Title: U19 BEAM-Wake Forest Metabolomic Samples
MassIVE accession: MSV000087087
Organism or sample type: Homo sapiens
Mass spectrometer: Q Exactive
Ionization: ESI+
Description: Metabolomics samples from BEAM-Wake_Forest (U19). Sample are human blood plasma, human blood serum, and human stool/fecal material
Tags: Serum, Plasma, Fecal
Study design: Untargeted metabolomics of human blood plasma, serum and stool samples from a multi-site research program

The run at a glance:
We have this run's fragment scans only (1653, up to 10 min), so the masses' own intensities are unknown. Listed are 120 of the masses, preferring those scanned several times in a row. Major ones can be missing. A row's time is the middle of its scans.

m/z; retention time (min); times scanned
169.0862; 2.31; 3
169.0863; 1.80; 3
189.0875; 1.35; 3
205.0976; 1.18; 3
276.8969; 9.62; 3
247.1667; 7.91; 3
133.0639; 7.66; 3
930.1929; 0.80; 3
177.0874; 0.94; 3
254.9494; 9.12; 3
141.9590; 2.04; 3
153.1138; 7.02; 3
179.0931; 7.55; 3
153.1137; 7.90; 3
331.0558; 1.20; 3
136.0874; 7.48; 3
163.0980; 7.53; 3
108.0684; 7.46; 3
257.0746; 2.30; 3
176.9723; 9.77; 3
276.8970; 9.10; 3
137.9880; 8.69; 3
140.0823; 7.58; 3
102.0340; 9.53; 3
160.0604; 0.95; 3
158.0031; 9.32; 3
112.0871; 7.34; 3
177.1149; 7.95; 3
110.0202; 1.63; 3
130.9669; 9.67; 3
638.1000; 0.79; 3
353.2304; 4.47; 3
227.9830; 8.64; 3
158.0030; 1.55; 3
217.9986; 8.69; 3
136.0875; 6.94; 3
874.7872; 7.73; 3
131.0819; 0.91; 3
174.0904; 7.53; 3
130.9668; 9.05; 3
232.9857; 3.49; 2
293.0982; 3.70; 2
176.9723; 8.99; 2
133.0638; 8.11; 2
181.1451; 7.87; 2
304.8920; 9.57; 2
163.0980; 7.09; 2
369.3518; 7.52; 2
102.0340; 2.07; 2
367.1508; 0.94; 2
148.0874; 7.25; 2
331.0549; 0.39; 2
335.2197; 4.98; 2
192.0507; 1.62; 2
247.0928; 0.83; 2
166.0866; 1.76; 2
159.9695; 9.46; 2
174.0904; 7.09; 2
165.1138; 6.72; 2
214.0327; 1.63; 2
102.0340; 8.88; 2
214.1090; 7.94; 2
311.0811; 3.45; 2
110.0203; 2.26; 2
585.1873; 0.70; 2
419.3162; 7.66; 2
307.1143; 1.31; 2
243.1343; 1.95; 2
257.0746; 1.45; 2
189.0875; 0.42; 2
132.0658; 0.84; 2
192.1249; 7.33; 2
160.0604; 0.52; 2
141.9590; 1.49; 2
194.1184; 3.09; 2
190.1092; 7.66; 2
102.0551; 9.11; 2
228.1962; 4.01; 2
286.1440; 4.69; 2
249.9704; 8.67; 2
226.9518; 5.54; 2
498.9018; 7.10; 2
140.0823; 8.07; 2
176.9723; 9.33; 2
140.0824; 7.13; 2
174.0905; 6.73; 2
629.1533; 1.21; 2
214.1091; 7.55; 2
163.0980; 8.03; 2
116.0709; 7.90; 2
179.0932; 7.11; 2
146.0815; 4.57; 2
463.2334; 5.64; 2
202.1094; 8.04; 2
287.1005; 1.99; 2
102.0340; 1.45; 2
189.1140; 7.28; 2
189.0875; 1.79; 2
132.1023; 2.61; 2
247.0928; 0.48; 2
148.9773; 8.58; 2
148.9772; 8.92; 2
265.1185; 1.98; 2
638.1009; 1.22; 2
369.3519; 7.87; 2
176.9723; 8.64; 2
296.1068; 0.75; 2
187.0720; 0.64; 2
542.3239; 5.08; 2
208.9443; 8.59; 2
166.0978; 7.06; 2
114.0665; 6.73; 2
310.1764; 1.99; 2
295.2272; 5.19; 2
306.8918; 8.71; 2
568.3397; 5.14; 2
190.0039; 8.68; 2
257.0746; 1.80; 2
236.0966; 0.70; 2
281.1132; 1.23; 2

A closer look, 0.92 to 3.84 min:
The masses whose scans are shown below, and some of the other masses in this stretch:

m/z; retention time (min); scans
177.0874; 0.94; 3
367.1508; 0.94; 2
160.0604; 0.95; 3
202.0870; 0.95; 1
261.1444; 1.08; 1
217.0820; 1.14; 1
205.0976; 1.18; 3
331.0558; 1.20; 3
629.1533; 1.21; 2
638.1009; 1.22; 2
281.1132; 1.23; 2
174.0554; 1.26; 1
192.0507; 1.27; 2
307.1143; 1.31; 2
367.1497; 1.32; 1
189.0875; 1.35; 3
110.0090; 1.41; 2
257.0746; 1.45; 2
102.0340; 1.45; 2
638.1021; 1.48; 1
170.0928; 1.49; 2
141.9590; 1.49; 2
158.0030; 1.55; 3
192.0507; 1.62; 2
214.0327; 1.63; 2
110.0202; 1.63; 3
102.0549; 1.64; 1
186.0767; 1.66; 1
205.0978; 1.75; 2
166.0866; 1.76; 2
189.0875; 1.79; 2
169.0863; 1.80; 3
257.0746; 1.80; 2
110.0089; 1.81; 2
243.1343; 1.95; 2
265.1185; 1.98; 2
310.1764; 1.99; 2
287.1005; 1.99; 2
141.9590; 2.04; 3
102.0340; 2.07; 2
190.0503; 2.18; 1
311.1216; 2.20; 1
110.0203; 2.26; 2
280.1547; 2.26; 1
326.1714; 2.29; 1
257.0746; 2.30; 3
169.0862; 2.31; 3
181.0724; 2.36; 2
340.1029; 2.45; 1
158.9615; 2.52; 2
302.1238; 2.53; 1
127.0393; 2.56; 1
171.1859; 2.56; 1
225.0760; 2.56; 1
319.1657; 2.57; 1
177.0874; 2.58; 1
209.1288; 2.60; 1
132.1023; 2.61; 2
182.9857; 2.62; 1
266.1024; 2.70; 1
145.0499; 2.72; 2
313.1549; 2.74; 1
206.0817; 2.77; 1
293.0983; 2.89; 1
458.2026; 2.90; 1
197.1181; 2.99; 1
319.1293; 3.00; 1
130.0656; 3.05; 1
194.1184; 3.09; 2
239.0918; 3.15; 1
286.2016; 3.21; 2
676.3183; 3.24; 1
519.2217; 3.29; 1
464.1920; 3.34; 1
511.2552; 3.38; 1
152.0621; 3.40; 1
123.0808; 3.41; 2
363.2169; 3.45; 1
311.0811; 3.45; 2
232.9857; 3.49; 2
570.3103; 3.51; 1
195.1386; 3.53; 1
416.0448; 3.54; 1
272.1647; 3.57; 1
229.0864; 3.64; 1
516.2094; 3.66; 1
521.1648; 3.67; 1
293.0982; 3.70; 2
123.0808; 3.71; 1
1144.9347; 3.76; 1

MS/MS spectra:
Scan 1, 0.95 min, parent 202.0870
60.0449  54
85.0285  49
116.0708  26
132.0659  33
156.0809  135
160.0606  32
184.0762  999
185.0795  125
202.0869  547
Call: Formula C12H11NO2 ([M+H]+), rings plus double bonds: 8. No structure assigned.

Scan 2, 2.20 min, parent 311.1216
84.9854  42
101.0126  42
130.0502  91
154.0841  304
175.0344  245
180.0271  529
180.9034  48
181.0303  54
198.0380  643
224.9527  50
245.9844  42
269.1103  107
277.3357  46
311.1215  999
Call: Ion C12H20N2NaO6+, likely [M+Na]+ of C12H20N2O6; structure open.

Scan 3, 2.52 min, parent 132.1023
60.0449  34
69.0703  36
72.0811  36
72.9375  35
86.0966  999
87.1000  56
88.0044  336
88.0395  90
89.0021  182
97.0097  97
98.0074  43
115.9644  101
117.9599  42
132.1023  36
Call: [M+H]+ of C6H13NO2; a weak lead is Leucine, CC(C)CC(N)C(=O)O or something close to it.

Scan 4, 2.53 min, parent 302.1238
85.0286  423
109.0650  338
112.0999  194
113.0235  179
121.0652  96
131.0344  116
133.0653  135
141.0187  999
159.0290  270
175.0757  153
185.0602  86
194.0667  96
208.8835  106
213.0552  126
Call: Ion formula C13H20NO7+; adduct and structure open. Class: Organooxygen compounds.

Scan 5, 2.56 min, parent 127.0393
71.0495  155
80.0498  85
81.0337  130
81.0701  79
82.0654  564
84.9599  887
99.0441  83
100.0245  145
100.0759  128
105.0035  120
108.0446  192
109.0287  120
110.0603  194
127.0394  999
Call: Ion formula probably C6H7O3+. Another ion of the same compound would help confirm this. Some main peaks are unassigned, so the spectrum may be mixed.

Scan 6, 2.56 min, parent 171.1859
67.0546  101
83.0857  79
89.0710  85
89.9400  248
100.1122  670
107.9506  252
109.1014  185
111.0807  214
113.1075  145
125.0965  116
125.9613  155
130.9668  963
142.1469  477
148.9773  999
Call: Ion formula C10H23N2+; adduct and structure open. A better scan would help confirm this. Some main peaks are unassigned, so the spectrum may be mixed.

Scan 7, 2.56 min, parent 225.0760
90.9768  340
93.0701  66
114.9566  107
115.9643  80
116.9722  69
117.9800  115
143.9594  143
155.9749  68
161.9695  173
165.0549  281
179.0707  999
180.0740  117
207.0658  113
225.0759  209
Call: Ion C11H13O5+, likely [M+H]+ of C11H12O5; structure open.

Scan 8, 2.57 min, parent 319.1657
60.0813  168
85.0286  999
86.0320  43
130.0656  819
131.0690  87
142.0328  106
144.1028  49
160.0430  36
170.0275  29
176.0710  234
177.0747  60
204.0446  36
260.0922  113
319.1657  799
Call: Fragments: 130.0656 C9H8N+, 85.0286 C4H5O2+. Likely C[N+](C)(C)CC(CC(=O)[O-])OC(=O)Cc1c[nH]c2ccccc12 (C17H22N2O4, [M+H]+).
Chance of each structure for C17H22N2O4 [M+H]+:
  71% C[N+](C)(C)CC(CC(=O)[O-])OC(=O)Cc1c[nH]c2ccccc12
  29% none of these

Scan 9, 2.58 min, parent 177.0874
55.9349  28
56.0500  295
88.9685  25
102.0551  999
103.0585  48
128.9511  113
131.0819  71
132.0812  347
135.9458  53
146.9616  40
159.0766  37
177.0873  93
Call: Likely Ethylenediaminediacetic acid, O=C(O)CNCCNCC(=O)O (C6H12N2O4, [M+H]+).
Chance of each structure for C6H12N2O4 [M+H]+:
  77% Ethylenediaminediacetic acid, O=C(O)CNCCNCC(=O)O
  4% 2-amino-4-(2-aminoacetyl)oxybutanoic acid, NCC(=O)OCCC(N)C(=O)O
  19% none of these

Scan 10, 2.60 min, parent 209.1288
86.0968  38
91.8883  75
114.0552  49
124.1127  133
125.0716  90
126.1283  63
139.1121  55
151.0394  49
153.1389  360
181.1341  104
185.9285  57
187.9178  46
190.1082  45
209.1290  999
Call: Ion formula probably C11H17N2O2+.

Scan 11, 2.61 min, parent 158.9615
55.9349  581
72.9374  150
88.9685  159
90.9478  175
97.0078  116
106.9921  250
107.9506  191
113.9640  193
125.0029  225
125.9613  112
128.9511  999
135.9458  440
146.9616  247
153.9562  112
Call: Likely salt cluster ion.

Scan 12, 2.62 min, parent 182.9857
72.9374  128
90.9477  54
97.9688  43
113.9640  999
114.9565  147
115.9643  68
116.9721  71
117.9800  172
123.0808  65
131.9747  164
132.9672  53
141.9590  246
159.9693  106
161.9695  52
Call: Likely inorganic or metal-containing ion.

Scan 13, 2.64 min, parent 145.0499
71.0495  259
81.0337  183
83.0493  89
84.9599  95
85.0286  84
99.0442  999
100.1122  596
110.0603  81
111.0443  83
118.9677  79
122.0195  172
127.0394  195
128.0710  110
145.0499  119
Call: Ion formula C6H9O4+; adduct and structure open.

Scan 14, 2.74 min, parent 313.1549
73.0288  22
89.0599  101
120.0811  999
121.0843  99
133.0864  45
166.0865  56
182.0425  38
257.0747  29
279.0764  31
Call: [M+H]+ of C18H20N2O3: Phe-Phe, NC(Cc1ccccc1)C(=O)NC(Cc1ccccc1)C(=O)O, or an isomer much like it.

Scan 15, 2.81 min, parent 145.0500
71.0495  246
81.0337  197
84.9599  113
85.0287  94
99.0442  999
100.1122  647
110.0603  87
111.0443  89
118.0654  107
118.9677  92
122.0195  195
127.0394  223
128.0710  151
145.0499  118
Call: Fragment formulas: 99.0442 C5H7O2+, 71.0495 C4H7O+. Ion formula C6H9O4+; adduct and structure open.

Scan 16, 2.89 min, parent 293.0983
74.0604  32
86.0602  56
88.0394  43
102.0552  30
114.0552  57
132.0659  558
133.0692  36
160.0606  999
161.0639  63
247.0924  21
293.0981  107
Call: Level 2: EDTA | C10H16N2O8 | [M+H]+ | O=C(O)CN(CCN(CC(=O)O)CC(=O)O)CC(=O)O A positional isomer or stereoisomer could give the same spectrum.

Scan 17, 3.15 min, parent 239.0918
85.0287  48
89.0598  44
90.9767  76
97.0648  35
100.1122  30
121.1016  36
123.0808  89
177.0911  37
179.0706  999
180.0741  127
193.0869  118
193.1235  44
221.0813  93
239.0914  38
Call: Ion C12H15O5+, likely [M+H]+ of C12H14O5; structure open.

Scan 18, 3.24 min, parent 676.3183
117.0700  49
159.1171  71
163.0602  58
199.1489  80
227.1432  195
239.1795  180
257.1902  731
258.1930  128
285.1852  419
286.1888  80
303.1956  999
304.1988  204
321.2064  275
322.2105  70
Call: Ion C31H50NO15+, likely [M+NH4]+ of C31H46O15; structure open.

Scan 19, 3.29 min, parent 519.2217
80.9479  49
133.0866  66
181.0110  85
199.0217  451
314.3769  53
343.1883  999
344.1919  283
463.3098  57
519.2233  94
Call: Ion C25H36NaO10+, likely [M+Na]+ of C25H36O10; structure open.

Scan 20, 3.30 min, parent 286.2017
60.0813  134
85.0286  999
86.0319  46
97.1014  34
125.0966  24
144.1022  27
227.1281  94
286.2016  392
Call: Fragment formulas: 227.1281 C12H19O4+, 85.0286 C4H5O2+, 60.0813 C3H10N+. Ion formula C15H28NO4+; adduct and structure open.

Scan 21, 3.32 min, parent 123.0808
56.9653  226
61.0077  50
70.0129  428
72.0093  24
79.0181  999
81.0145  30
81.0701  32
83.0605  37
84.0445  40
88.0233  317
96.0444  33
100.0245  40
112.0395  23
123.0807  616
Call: Ion C8H11O+, likely [M+H]+ of C8H10O; structure open.

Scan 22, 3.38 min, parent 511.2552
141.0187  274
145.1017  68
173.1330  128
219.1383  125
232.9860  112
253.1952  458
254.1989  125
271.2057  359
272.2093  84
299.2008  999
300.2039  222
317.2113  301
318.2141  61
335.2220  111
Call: Fragments: 317.2113 C20H29O3+, 299.2008 C20H27O2+, 271.2057 C19H27O+, 253.1952 C19H25+. Ion C26H39O10+, likely [M+H]+ of C26H38O10; structure open.

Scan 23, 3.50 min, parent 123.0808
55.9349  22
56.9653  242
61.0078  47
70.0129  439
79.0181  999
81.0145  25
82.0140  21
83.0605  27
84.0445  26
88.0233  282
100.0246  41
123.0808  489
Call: Ion C8H11O+, likely [M+H]+ of C8H10O; structure open.

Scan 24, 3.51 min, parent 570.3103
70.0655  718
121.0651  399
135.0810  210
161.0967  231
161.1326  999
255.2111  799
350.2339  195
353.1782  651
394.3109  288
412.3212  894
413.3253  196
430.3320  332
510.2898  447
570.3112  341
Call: Ion C29H48NO8S+, likely [M+H]+ of C29H47NO8S; structure open.

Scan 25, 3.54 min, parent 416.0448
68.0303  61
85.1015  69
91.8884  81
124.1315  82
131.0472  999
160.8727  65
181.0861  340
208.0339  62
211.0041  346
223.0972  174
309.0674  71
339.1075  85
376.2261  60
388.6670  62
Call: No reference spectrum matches. No formula scored well. Fragments with one fitting formula: 85.1015 C6H13+.

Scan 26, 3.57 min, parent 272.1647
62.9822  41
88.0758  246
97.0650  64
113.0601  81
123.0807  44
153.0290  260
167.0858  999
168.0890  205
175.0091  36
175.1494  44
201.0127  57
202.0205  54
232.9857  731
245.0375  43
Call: Ion formula C17H22NO2+; adduct and structure open. Class: Benzene and substituted derivatives.

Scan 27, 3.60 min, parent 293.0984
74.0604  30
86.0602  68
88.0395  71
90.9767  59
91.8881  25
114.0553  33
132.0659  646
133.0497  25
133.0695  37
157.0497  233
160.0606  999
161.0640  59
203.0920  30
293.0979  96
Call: Fragment formulas: 160.0606 C6H10NO4+, 132.0659 C5H10NO3+, 114.0553 C5H8NO2+, 88.0395 C3H6NO2+, 86.0602 C4H8NO+, 74.0604 C3H8NO+. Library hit: EDTA; C10H16N2O8; [M+H]+; O=C(O)CN(CCN(CC(=O)O)CC(=O)O)CC(=O)O.

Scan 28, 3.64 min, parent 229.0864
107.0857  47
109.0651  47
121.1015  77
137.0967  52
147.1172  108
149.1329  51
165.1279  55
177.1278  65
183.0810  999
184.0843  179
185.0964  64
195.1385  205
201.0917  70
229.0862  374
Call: Ion C14H13O3+, likely [M+H]+ of C14H12O3; structure open.
Chance of each structure for C14H12O3 [M+H]+:
  11% 2-(6-methoxynaphthalen-2-yl)prop-2-enoic acid, C=C(C(=O)O)c1ccc2cc(OC)ccc2c1
  89% none of these

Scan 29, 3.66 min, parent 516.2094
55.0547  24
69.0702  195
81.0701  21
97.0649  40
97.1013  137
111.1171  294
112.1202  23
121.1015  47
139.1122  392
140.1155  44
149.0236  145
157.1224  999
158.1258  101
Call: Ion formula probably C23H34NO12+.

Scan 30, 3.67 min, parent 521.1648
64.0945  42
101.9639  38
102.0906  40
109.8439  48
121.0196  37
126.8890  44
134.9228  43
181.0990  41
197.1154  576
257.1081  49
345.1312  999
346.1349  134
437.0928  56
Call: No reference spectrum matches. Tentative formulas, best first: C24H26N4NaO8+ 0.15.

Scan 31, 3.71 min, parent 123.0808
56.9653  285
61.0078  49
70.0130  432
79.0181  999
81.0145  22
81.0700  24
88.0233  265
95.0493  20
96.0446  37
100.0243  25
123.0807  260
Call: Ion C8H11O+, likely [M+H]+ of C8H10O; structure open.

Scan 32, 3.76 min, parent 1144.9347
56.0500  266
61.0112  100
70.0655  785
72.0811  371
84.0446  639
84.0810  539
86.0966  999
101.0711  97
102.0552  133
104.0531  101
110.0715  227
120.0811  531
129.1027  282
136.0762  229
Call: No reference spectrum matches. No formula scored well. Fragments with one fitting formula: 120.0811 C8H10N+, 86.0966 C5H12N+, 84.0810 C5H10N+, 84.0446 C4H6NO+, 70.0655 C4H8N+.

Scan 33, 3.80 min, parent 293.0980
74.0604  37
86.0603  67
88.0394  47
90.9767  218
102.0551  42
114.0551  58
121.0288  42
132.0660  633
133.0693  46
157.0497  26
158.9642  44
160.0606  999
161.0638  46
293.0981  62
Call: EDTA, C10H16N2O8, [M+H]+, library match (level 2). SMILES O=C(O)CN(CCN(CC(=O)O)CC(=O)O)CC(=O)O

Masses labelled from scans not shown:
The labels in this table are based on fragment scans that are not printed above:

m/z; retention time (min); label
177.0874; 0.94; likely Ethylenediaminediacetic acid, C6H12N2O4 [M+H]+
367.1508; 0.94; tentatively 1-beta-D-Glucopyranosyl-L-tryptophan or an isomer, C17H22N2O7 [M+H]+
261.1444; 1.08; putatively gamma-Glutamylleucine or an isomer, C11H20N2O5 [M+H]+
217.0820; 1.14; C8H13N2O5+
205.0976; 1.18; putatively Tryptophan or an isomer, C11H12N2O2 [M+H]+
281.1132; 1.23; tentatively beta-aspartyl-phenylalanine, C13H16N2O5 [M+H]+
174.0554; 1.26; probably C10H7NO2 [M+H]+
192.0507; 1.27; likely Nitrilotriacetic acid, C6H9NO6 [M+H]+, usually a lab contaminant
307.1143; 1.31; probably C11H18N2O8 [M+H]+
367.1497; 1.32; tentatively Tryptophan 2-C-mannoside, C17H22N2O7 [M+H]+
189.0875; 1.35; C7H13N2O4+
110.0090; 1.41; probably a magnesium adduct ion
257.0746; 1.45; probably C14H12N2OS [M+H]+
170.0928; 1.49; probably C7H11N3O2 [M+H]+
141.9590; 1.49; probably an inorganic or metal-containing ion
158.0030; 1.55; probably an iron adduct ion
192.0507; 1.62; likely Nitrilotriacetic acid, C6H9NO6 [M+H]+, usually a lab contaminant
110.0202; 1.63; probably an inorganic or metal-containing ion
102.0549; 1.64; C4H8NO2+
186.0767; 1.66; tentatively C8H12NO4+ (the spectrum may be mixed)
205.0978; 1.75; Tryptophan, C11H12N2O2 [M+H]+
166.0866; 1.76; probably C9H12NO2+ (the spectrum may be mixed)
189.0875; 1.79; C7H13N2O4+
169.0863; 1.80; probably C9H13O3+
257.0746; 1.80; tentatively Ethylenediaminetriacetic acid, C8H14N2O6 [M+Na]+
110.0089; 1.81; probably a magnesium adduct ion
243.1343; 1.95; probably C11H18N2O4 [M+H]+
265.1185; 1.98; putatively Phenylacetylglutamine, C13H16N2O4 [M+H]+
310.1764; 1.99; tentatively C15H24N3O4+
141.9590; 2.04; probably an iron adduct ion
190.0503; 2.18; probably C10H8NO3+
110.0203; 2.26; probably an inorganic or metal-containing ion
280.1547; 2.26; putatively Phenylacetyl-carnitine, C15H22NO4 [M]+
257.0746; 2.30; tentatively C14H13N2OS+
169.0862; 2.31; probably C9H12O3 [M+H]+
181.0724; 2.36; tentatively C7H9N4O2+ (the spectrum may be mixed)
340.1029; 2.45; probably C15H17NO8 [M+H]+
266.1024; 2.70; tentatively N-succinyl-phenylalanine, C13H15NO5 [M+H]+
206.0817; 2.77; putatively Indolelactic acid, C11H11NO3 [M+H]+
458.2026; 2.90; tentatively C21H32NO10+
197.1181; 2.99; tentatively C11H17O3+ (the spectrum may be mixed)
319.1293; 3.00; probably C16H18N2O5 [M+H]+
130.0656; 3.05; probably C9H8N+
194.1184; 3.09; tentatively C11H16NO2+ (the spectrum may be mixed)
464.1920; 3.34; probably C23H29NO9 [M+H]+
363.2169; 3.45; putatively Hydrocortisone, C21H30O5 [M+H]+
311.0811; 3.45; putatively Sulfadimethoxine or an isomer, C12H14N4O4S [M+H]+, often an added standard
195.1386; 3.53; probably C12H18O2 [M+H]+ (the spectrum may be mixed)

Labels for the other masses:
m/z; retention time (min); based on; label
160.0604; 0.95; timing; probably [M+H-NH3]+ of the molecule that gives 177.0874 (likely Ethylenediaminediacetic acid)
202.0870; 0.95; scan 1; probably C12H11NO2 [M+H]+
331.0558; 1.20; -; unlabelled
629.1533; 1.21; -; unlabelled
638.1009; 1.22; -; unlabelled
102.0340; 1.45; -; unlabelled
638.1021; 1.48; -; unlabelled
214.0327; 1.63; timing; probably [M+Na]+ of the molecule that gives 192.0507 (likely Nitrilotriacetic acid), usually a lab contaminant
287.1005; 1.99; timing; probably [M+Na]+ of the molecule that gives 265.1185 (putatively Phenylacetylglutamine)
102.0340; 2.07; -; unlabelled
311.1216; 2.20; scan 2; probably C12H20N2O6 [M+Na]+
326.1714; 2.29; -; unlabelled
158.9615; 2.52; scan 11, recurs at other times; probably a salt cluster ion (perhaps background, or a peak's tail)
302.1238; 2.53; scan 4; C13H20NO7+
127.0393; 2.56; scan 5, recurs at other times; tentatively C6H7O3+ (the spectrum may be mixed) (perhaps background, or a peak's tail)
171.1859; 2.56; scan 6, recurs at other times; probably C10H23N2+ (the spectrum may be mixed) (perhaps background, or a peak's tail)
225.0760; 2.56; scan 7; probably C11H12O5 [M+H]+
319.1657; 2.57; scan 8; likely C[N+](C)(C)CC(CC(=O)[O-])OC(=O)Cc1c[nH]c2ccccc12, C17H22N2O4 [M+H]+
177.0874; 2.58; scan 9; likely Ethylenediaminediacetic acid, C6H12N2O4 [M+H]+
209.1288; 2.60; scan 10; tentatively C11H17N2O2+
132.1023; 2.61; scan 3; tentatively Leucine or an isomer, C6H13NO2 [M+H]+
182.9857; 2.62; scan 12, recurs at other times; probably an inorganic or metal-containing ion (perhaps background, or a peak's tail)
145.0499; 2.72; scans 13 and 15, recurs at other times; C6H9O4+ (perhaps background, or a peak's tail)
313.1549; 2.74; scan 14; Phe-Phe or an isomer, C18H20N2O3 [M+H]+
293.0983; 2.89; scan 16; putatively EDTA, C10H16N2O8 [M+H]+, usually a lab contaminant
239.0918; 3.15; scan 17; probably C12H14O5 [M+H]+
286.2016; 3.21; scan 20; C15H28NO4+
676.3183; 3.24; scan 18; probably C31H46O15 [M+NH4]+
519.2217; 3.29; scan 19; probably C25H36O10 [M+Na]+
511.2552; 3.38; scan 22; probably C26H38O10 [M+H]+
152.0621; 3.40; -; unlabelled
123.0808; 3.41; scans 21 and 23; probably C8H10O [M+H]+
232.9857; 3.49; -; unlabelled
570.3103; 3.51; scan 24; probably C29H47NO8S [M+H]+
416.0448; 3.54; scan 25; unlabelled
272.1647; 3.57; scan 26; C17H22NO2+
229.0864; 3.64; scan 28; probably C14H12O3 [M+H]+
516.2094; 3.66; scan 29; tentatively C23H34NO12+
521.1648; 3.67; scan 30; unlabelled
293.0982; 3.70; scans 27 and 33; putatively EDTA, C10H16N2O8 [M+H]+, usually a lab contaminant
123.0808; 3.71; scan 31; probably C8H10O [M+H]+
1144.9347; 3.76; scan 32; unlabelled

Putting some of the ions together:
- At 0.94 min, 2 masses probably come from one molecule, likely Ethylenediaminediacetic acid (C6H12N2O4): 177.0874 [M+H]+ and 160.0604 [M+H-NH3]+.
- At 1.62 min, 2 masses probably come from one molecule, likely Nitrilotriacetic acid (C6H9NO6), usually a lab contaminant: 192.0507 [M+H]+ and 214.0327 [M+Na]+.
- At 1.98 min, 2 masses probably come from one molecule, putatively Phenylacetylglutamine (C13H16N2O4): 265.1185 [M+H]+ and 287.1005 [M+Na]+.